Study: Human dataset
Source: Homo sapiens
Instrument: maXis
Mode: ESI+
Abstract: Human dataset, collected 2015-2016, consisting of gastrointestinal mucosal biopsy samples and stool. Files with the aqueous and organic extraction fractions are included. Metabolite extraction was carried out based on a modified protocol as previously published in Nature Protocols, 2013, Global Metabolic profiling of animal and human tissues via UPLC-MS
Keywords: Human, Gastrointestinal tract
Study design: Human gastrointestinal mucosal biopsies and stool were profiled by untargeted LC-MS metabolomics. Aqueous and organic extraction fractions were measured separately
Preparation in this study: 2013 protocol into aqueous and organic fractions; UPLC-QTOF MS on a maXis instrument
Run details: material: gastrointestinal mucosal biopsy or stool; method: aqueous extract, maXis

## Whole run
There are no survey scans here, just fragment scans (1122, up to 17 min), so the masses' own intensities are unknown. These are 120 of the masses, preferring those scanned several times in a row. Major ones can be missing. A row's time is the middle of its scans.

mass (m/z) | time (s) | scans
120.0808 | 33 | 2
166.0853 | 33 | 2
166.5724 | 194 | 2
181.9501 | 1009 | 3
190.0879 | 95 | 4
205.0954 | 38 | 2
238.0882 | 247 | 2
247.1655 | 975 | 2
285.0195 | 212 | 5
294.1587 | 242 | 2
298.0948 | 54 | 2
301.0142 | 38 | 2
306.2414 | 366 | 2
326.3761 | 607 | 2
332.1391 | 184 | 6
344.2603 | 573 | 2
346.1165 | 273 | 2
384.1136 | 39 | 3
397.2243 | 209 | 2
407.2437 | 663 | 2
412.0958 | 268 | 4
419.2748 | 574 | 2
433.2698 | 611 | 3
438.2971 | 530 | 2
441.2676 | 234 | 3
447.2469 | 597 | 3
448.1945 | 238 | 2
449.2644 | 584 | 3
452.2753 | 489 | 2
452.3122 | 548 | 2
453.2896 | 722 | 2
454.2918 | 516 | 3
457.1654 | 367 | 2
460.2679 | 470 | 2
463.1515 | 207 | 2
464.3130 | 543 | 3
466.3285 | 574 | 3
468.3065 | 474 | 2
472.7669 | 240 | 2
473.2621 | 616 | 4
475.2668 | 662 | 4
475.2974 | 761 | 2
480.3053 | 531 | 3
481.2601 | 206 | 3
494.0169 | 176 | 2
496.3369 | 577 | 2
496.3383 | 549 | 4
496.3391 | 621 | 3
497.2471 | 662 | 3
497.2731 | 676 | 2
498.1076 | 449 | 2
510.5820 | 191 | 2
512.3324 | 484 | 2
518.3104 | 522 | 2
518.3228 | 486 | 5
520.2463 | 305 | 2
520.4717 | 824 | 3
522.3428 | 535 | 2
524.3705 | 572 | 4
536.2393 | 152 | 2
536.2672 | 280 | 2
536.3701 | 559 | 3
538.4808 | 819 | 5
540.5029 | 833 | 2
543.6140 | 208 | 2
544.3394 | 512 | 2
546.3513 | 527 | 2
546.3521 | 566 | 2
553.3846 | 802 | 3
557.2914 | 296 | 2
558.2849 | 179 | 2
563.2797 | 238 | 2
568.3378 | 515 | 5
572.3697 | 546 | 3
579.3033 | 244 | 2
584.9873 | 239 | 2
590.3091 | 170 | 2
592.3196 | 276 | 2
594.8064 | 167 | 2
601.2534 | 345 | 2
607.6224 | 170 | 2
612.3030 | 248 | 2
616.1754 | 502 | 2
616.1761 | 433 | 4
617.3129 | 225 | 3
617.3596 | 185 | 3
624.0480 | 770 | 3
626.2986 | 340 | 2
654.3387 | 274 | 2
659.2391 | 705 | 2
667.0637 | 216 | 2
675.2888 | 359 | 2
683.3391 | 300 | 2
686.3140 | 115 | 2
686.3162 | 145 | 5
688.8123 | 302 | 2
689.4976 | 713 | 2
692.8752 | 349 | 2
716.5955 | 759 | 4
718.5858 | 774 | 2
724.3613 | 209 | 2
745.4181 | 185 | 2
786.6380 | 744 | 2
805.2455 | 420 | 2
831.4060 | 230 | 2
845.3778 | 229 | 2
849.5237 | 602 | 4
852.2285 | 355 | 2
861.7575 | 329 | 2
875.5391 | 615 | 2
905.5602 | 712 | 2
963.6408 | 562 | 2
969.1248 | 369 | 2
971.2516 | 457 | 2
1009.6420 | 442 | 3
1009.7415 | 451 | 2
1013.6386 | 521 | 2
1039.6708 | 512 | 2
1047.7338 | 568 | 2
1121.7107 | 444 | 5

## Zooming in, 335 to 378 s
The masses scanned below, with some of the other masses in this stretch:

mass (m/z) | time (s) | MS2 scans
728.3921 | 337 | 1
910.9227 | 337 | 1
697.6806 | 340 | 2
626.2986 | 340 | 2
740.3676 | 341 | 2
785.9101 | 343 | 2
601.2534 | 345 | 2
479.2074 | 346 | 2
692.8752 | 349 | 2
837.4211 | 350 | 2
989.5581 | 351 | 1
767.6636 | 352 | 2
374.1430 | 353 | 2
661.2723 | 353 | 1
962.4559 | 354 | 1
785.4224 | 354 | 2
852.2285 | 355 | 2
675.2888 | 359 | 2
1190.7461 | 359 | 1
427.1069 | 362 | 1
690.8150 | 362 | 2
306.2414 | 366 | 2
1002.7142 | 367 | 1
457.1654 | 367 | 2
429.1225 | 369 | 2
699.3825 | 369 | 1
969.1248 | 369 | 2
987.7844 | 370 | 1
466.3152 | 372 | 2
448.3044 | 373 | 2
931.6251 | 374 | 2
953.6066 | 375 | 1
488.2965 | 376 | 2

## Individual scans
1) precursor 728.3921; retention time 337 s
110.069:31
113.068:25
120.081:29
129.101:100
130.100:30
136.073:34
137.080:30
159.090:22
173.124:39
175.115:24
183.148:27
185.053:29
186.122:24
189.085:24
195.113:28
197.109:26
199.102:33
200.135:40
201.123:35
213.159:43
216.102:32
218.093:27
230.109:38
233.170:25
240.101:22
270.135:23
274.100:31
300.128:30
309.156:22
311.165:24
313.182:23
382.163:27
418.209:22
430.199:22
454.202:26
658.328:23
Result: Formula: undetermined. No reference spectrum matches.

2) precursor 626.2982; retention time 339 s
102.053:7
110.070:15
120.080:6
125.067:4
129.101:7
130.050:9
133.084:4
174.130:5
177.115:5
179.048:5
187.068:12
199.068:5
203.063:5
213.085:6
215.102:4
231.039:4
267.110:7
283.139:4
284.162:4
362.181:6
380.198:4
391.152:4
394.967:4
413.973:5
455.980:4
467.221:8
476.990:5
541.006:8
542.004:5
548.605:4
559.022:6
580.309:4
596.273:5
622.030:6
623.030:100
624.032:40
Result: Small ions: 102.053 C4H8NO2+. Formula: undetermined. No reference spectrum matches.

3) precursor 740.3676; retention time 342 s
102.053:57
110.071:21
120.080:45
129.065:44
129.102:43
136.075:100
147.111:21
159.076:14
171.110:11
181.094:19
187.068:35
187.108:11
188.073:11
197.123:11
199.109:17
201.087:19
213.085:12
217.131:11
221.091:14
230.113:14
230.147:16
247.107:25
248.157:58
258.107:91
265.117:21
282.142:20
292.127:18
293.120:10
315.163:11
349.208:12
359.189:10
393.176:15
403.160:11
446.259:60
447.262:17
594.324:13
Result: Small ions: 102.053 C4H8NO2+. Formula: undetermined. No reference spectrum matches.

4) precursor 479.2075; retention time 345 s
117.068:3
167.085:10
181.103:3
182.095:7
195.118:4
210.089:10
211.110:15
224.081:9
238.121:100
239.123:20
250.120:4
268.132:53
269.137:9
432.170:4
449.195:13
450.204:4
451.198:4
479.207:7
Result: C28H32ClN2O3+; most likely C28H31ClN2O3 as [M+H]+. No structure assigned. Estimated probability 0.98. Likely class: Benzene and substituted derivatives.
Assigned peaks: m/z 479.207 C28H32ClN2O3+ (precursor); m/z 449.195 C27H30ClN2O2+ loss of CH2O; m/z 432.170 C27H27ClNO2+ loss of CH5NO; m/z 268.132 C17H18NO2+; m/z 224.081 C12H15ClNO+; m/z 182.095 C13H12N+; m/z 167.085 C13H11+

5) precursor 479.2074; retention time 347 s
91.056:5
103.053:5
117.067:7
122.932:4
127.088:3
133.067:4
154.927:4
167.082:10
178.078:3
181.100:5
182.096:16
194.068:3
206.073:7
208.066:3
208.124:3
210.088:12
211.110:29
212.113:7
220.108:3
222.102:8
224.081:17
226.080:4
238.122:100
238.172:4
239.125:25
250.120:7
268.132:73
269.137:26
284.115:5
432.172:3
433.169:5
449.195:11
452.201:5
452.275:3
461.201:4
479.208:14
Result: C28H32ClN2O3+; most likely C28H31ClN2O3 as [M+H]+. No structure assigned. Estimated probability 0.97. Likely class: Benzene and substituted derivatives.
Assigned peaks: m/z 479.208 C28H32ClN2O3+ (precursor); m/z 449.195 C27H30ClN2O2+ loss of CH2O; m/z 433.169 C26H26ClN2O2+ loss of C2H6O; m/z 268.132 C17H18NO2+; m/z 238.122 C16H16NO+; m/z 224.081 C12H15ClNO+; m/z 222.102 C13H17ClN+; m/z 206.073 C12H13ClN+; m/z 182.096 C13H12N+; m/z 181.100 C14H13+; m/z 117.067 C9H9+; m/z 103.053 C8H7+

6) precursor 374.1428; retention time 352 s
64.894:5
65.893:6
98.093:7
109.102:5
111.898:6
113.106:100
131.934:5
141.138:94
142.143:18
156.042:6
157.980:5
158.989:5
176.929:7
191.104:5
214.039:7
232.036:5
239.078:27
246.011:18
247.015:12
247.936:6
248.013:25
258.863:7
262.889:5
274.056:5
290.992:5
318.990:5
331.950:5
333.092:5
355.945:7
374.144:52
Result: Small ions: 141.138 C8H17N2+, 113.106 C6H13N2+. Formula: undetermined. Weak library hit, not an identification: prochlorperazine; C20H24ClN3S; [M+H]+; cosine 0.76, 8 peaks.

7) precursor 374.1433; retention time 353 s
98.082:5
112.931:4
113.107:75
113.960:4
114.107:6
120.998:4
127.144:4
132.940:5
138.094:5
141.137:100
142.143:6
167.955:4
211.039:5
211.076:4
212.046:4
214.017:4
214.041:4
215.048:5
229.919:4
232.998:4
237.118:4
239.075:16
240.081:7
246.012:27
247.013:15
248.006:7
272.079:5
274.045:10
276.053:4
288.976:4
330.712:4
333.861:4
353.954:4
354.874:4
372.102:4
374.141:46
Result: Level 3: C20H24ClN3S | [M+H]+ | prochlorperazine or isomer | Clc1ccc2c(c1)N(CCCN1CCN(C)CC1)c1ccccc1S2.
Assigned peaks: m/z 374.141 C20H25ClN3S+ (precursor); m/z 274.045 C15H13ClNS+ loss of C5H12N2; m/z 246.012 C13H9ClNS+ loss of C7H16N2; m/z 141.137 C8H17N2+; m/z 113.107 C6H13N2+

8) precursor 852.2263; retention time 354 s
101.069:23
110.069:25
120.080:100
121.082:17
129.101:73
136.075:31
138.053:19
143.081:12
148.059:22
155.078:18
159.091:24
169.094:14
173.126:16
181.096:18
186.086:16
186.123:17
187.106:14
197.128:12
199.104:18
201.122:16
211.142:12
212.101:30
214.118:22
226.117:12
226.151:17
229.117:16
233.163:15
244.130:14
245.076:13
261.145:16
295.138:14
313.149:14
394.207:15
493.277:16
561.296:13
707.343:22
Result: Small ions: 101.069 C4H9N2O+. Formula: undetermined. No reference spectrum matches.

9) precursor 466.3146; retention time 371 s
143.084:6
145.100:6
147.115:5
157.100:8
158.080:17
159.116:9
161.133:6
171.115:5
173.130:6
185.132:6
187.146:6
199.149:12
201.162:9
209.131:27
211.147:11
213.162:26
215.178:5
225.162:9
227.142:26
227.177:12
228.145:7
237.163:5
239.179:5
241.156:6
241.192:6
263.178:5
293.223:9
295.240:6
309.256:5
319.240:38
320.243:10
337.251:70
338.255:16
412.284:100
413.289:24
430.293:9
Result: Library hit: glycocholic acid; C26H43NO6; [M+H]+; CC(CCC(=O)NCC(=O)O)C1CCC2C3C(O)CC4CC(O)CCC4(C)C3CC(O)C12C. (Lipids and lipid-like molecules / Steroids and steroid derivatives).
Assigned peaks: m/z 412.284 C26H38NO3+ loss of 3 H2O; m/z 337.251 C24H33O+; m/z 319.240 C24H31+; m/z 241.192 C18H25+; m/z 241.156 C17H21O+; m/z 239.179 C18H23+; m/z 237.163 C18H21+; m/z 227.177 C17H23+; m/z 227.142 C16H19O+; m/z 225.162 C17H21+; m/z 213.162 C16H21+; m/z 211.147 C16H19+; m/z 209.131 C16H17+; m/z 201.162 C15H21+; m/z 199.149 C15H19+; m/z 187.146 C14H19+; m/z 185.132 C14H17+; m/z 173.130 C13H17+; m/z 171.115 C13H15+; m/z 159.116 C12H15+; m/z 158.080 C7H12NO3+; m/z 157.100 C12H13+; m/z 147.115 C11H15+; m/z 145.100 C11H13+; m/z 143.084 C11H11+

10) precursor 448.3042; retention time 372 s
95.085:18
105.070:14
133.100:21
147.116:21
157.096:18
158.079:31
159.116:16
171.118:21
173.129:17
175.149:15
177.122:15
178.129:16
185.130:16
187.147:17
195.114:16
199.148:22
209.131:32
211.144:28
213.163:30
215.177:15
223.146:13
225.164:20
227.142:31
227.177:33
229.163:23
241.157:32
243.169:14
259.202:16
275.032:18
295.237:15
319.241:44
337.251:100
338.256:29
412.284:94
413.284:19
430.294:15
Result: Composition C26H42NO5+; not identified further. Estimated probability 1.00. Likely class: Steroids and steroid derivatives.
Assigned peaks: m/z 430.294 C26H40NO4+ loss of H2O; m/z 412.284 C26H38NO3+ loss of 2 H2O; m/z 337.251 C24H33O+; m/z 319.241 C24H31+; m/z 295.237 C22H31+ loss of C4H11NO5; m/z 259.202 C18H27O+ loss of C8H15NO4; m/z 241.157 C17H21O+; m/z 227.177 C17H23+; m/z 227.142 C16H19O+; m/z 225.164 C17H21+; m/z 223.146 C17H19+; m/z 215.177 C16H23+; m/z 213.163 C16H21+; m/z 209.131 C16H17+; m/z 199.148 C15H19+; m/z 195.114 C15H15+; m/z 187.147 C14H19+; m/z 185.130 C14H17+; m/z 159.116 C12H15+; m/z 158.079 C7H12NO3+; m/z 147.116 C11H15+; m/z 133.100 C10H13+; m/z 105.070 C8H9+; m/z 95.085 C7H11+

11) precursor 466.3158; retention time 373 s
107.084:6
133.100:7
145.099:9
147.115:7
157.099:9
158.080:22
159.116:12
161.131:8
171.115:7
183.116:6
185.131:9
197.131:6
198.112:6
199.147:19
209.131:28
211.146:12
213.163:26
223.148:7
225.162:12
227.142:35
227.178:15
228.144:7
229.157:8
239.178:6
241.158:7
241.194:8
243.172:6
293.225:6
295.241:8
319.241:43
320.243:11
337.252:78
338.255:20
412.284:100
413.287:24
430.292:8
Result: [M+H]+, C26H43NO6, CC(CCC(=O)NCC(=O)O)C1CCC2C3C(O)CC4CC(O)CCC4(C)C3CC(O)C12C, glycocholic acid [level 2]. Class: Steroids and steroid derivatives.
Assigned peaks: m/z 412.284 C26H38NO3+ loss of 3 H2O; m/z 337.252 C24H33O+; m/z 319.241 C24H31+; m/z 243.172 C17H23O+; m/z 241.194 C18H25+; m/z 241.158 C17H21O+; m/z 239.178 C18H23+; m/z 229.157 C16H21O+; m/z 227.178 C17H23+; m/z 227.142 C16H19O+; m/z 225.162 C17H21+; m/z 223.148 C17H19+; m/z 213.163 C16H21+; m/z 211.146 C16H19+; m/z 209.131 C16H17+; m/z 199.147 C15H19+; m/z 197.131 C15H17+; m/z 185.131 C14H17+; m/z 183.116 C14H15+; m/z 171.115 C13H15+; m/z 161.131 C12H17+; m/z 159.116 C12H15+; m/z 158.080 C7H12NO3+; m/z 157.099 C12H13+; m/z 147.115 C11H15+; m/z 145.099 C11H13+; m/z 133.100 C10H13+; m/z 107.084 C8H11+

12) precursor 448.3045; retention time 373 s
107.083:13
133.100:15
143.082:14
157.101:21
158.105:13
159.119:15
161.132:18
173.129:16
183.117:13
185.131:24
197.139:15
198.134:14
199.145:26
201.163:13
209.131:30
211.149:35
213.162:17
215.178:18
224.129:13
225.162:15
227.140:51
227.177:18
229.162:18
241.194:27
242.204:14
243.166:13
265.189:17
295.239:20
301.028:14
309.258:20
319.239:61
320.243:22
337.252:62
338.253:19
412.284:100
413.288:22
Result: Composition C26H42NO5+; not identified further. Estimated probability 1.00. Likely class: Steroids and steroid derivatives.
Assigned peaks: m/z 412.284 C26H38NO3+ loss of 2 H2O; m/z 337.252 C24H33O+; m/z 319.239 C24H31+; m/z 309.258 C23H33+ loss of C3H9NO5; m/z 295.239 C22H31+ loss of C4H11NO5; m/z 241.194 C18H25+; m/z 227.177 C17H23+; m/z 227.140 C16H19O+; m/z 225.162 C17H21+; m/z 215.178 C16H23+; m/z 213.162 C16H21+; m/z 211.149 C16H19+; m/z 209.131 C16H17+; m/z 201.163 C15H21+; m/z 199.145 C15H19+; m/z 185.131 C14H17+; m/z 183.117 C14H15+; m/z 161.132 C12H17+; m/z 157.101 C12H13+; m/z 133.100 C10H13+

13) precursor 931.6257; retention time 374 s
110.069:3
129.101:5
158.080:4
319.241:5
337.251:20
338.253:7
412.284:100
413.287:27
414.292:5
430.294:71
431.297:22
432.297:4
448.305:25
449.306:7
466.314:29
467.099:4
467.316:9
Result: Appears at about the same time as scan 9, and the two masses fit one molecule, C26H43NO6, as [M+H]+ there and [2M+H]+ here. So this ion is probably C52H87N2O12+.
Assigned peaks: m/z 466.314 C26H44NO6+; m/z 448.305 C26H42NO5+; m/z 430.294 C26H40NO4+; m/z 337.251 C24H33O+; m/z 319.241 C24H31+; m/z 158.080 C7H12NO3+

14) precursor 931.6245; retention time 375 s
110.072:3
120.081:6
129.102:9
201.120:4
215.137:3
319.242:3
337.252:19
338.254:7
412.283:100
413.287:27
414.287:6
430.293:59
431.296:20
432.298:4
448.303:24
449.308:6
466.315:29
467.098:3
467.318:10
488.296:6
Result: Appears at about the same time as scan 9, and the two masses fit one molecule, C26H43NO6, as [M+H]+ there and [2M+H]+ here. That would make the ion C52H87N2O12+.
Assigned peaks: m/z 466.315 C26H44NO6+; m/z 448.303 C26H42NO5+; m/z 430.293 C26H40NO4+; m/z 412.283 C26H38NO3+; m/z 337.252 C24H33O+

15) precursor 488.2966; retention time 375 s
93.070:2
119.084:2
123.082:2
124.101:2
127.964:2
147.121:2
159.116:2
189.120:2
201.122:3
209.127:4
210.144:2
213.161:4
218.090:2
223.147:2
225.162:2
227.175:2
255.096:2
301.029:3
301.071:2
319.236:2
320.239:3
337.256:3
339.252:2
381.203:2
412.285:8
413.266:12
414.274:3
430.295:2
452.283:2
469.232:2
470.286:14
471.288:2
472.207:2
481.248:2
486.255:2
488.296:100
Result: Appears at about the same time as scan 9, and the two masses fit one molecule, C26H43NO6, as [M+H]+ there and [M+Na]+ here. glycocholic acid, CC(CCC(=O)NCC(=O)O)C1CCC2C3C(O)CC4CC(O)CCC4(C)C3CC(O)C12C or a close isomer (C26H43NO6, [M+Na]+). Estimated probability 0.97. Likely class: Steroids and steroid derivatives.
Assigned peaks: m/z 488.296 C26H43NNaO6+ (precursor); m/z 470.286 C26H41NNaO5+ loss of H2O; m/z 430.295 C26H40NO4+; m/z 412.285 C26H38NO3+; m/z 339.252 C20H35O4+ loss of C6H8NNaO2; m/z 337.256 C17H37O6+ loss of C9H6NNa; m/z 320.239 C16H34NO5+ loss of C10H9NaO; m/z 255.096 C14H16NaO3+; m/z 223.147 C17H19+; m/z 210.144 C10H21NNaO2+; m/z 201.122 C12H18NaO+; m/z 159.116 C12H15+; m/z 93.070 C7H9+
Chance of each structure for C26H43NO6 [M+Na]+: 0.48 glycocholic acid, CC(CCC(=O)NCC(=O)O)C1CCC2C3C(O)CC4CC(O)CCC4(C)C3CC(O)C12C; 0.10 CC(CCC(=O)NCC(=O)O)C1CCC2C3(O)CCC4CC(O)CCC4(C)C3CC(O)C12C; 0.42 something else

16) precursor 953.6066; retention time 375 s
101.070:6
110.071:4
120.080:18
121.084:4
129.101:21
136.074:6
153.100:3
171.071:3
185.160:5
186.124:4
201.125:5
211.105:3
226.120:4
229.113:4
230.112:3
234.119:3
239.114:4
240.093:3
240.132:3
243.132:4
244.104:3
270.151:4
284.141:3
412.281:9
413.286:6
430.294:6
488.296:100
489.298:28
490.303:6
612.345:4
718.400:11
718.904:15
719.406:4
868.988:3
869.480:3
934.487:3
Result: Comes out with scan 9, and together they fit one molecule, C26H43NO6, as [M+H]+ there and [2M+Na]+ here. So this ion is probably C52H86N2NaO12+.
Assigned peaks: m/z 229.113 C8H18N2NaO4+; m/z 101.070 C4H9N2O+

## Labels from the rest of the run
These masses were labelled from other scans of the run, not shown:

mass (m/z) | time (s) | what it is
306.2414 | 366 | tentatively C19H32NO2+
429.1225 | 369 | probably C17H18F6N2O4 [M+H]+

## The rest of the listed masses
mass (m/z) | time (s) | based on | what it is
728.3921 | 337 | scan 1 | unlabelled
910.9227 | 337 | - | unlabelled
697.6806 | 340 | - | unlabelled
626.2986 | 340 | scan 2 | unlabelled
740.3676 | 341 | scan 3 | unlabelled
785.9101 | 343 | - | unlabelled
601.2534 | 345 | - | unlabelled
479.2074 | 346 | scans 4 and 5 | probably C28H31ClN2O3 [M+H]+
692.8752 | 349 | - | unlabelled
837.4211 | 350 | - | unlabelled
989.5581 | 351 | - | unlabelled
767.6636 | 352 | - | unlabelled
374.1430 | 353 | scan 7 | tentatively prochlorperazine or an isomer, C20H24ClN3S [M+H]+
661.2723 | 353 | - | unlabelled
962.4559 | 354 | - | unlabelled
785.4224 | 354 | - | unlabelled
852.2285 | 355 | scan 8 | unlabelled
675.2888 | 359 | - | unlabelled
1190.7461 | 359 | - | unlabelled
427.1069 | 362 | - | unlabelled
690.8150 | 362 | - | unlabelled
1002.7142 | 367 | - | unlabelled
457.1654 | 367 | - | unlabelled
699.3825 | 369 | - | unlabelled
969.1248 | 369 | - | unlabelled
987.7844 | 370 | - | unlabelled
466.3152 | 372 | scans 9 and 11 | putatively glycocholic acid, C26H43NO6 [M+H]+
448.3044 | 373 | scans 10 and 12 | C26H42NO5+
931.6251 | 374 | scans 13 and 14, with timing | probably [2M+H]+ of the molecule that gives 466.3152 (putatively glycocholic acid)
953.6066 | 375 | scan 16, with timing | probably [2M+Na]+ of the molecule that gives 466.3152 (putatively glycocholic acid)
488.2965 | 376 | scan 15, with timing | probably [M+Na]+ of the molecule that gives 466.3152 (putatively glycocholic acid)

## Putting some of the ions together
- At 372 s, 4 masses probably come from one molecule, putatively glycocholic acid (C26H43NO6): 466.3152 [M+H]+, 488.2965 [M+Na]+, 931.6251 [2M+H]+ and 953.6066 [2M+Na]+.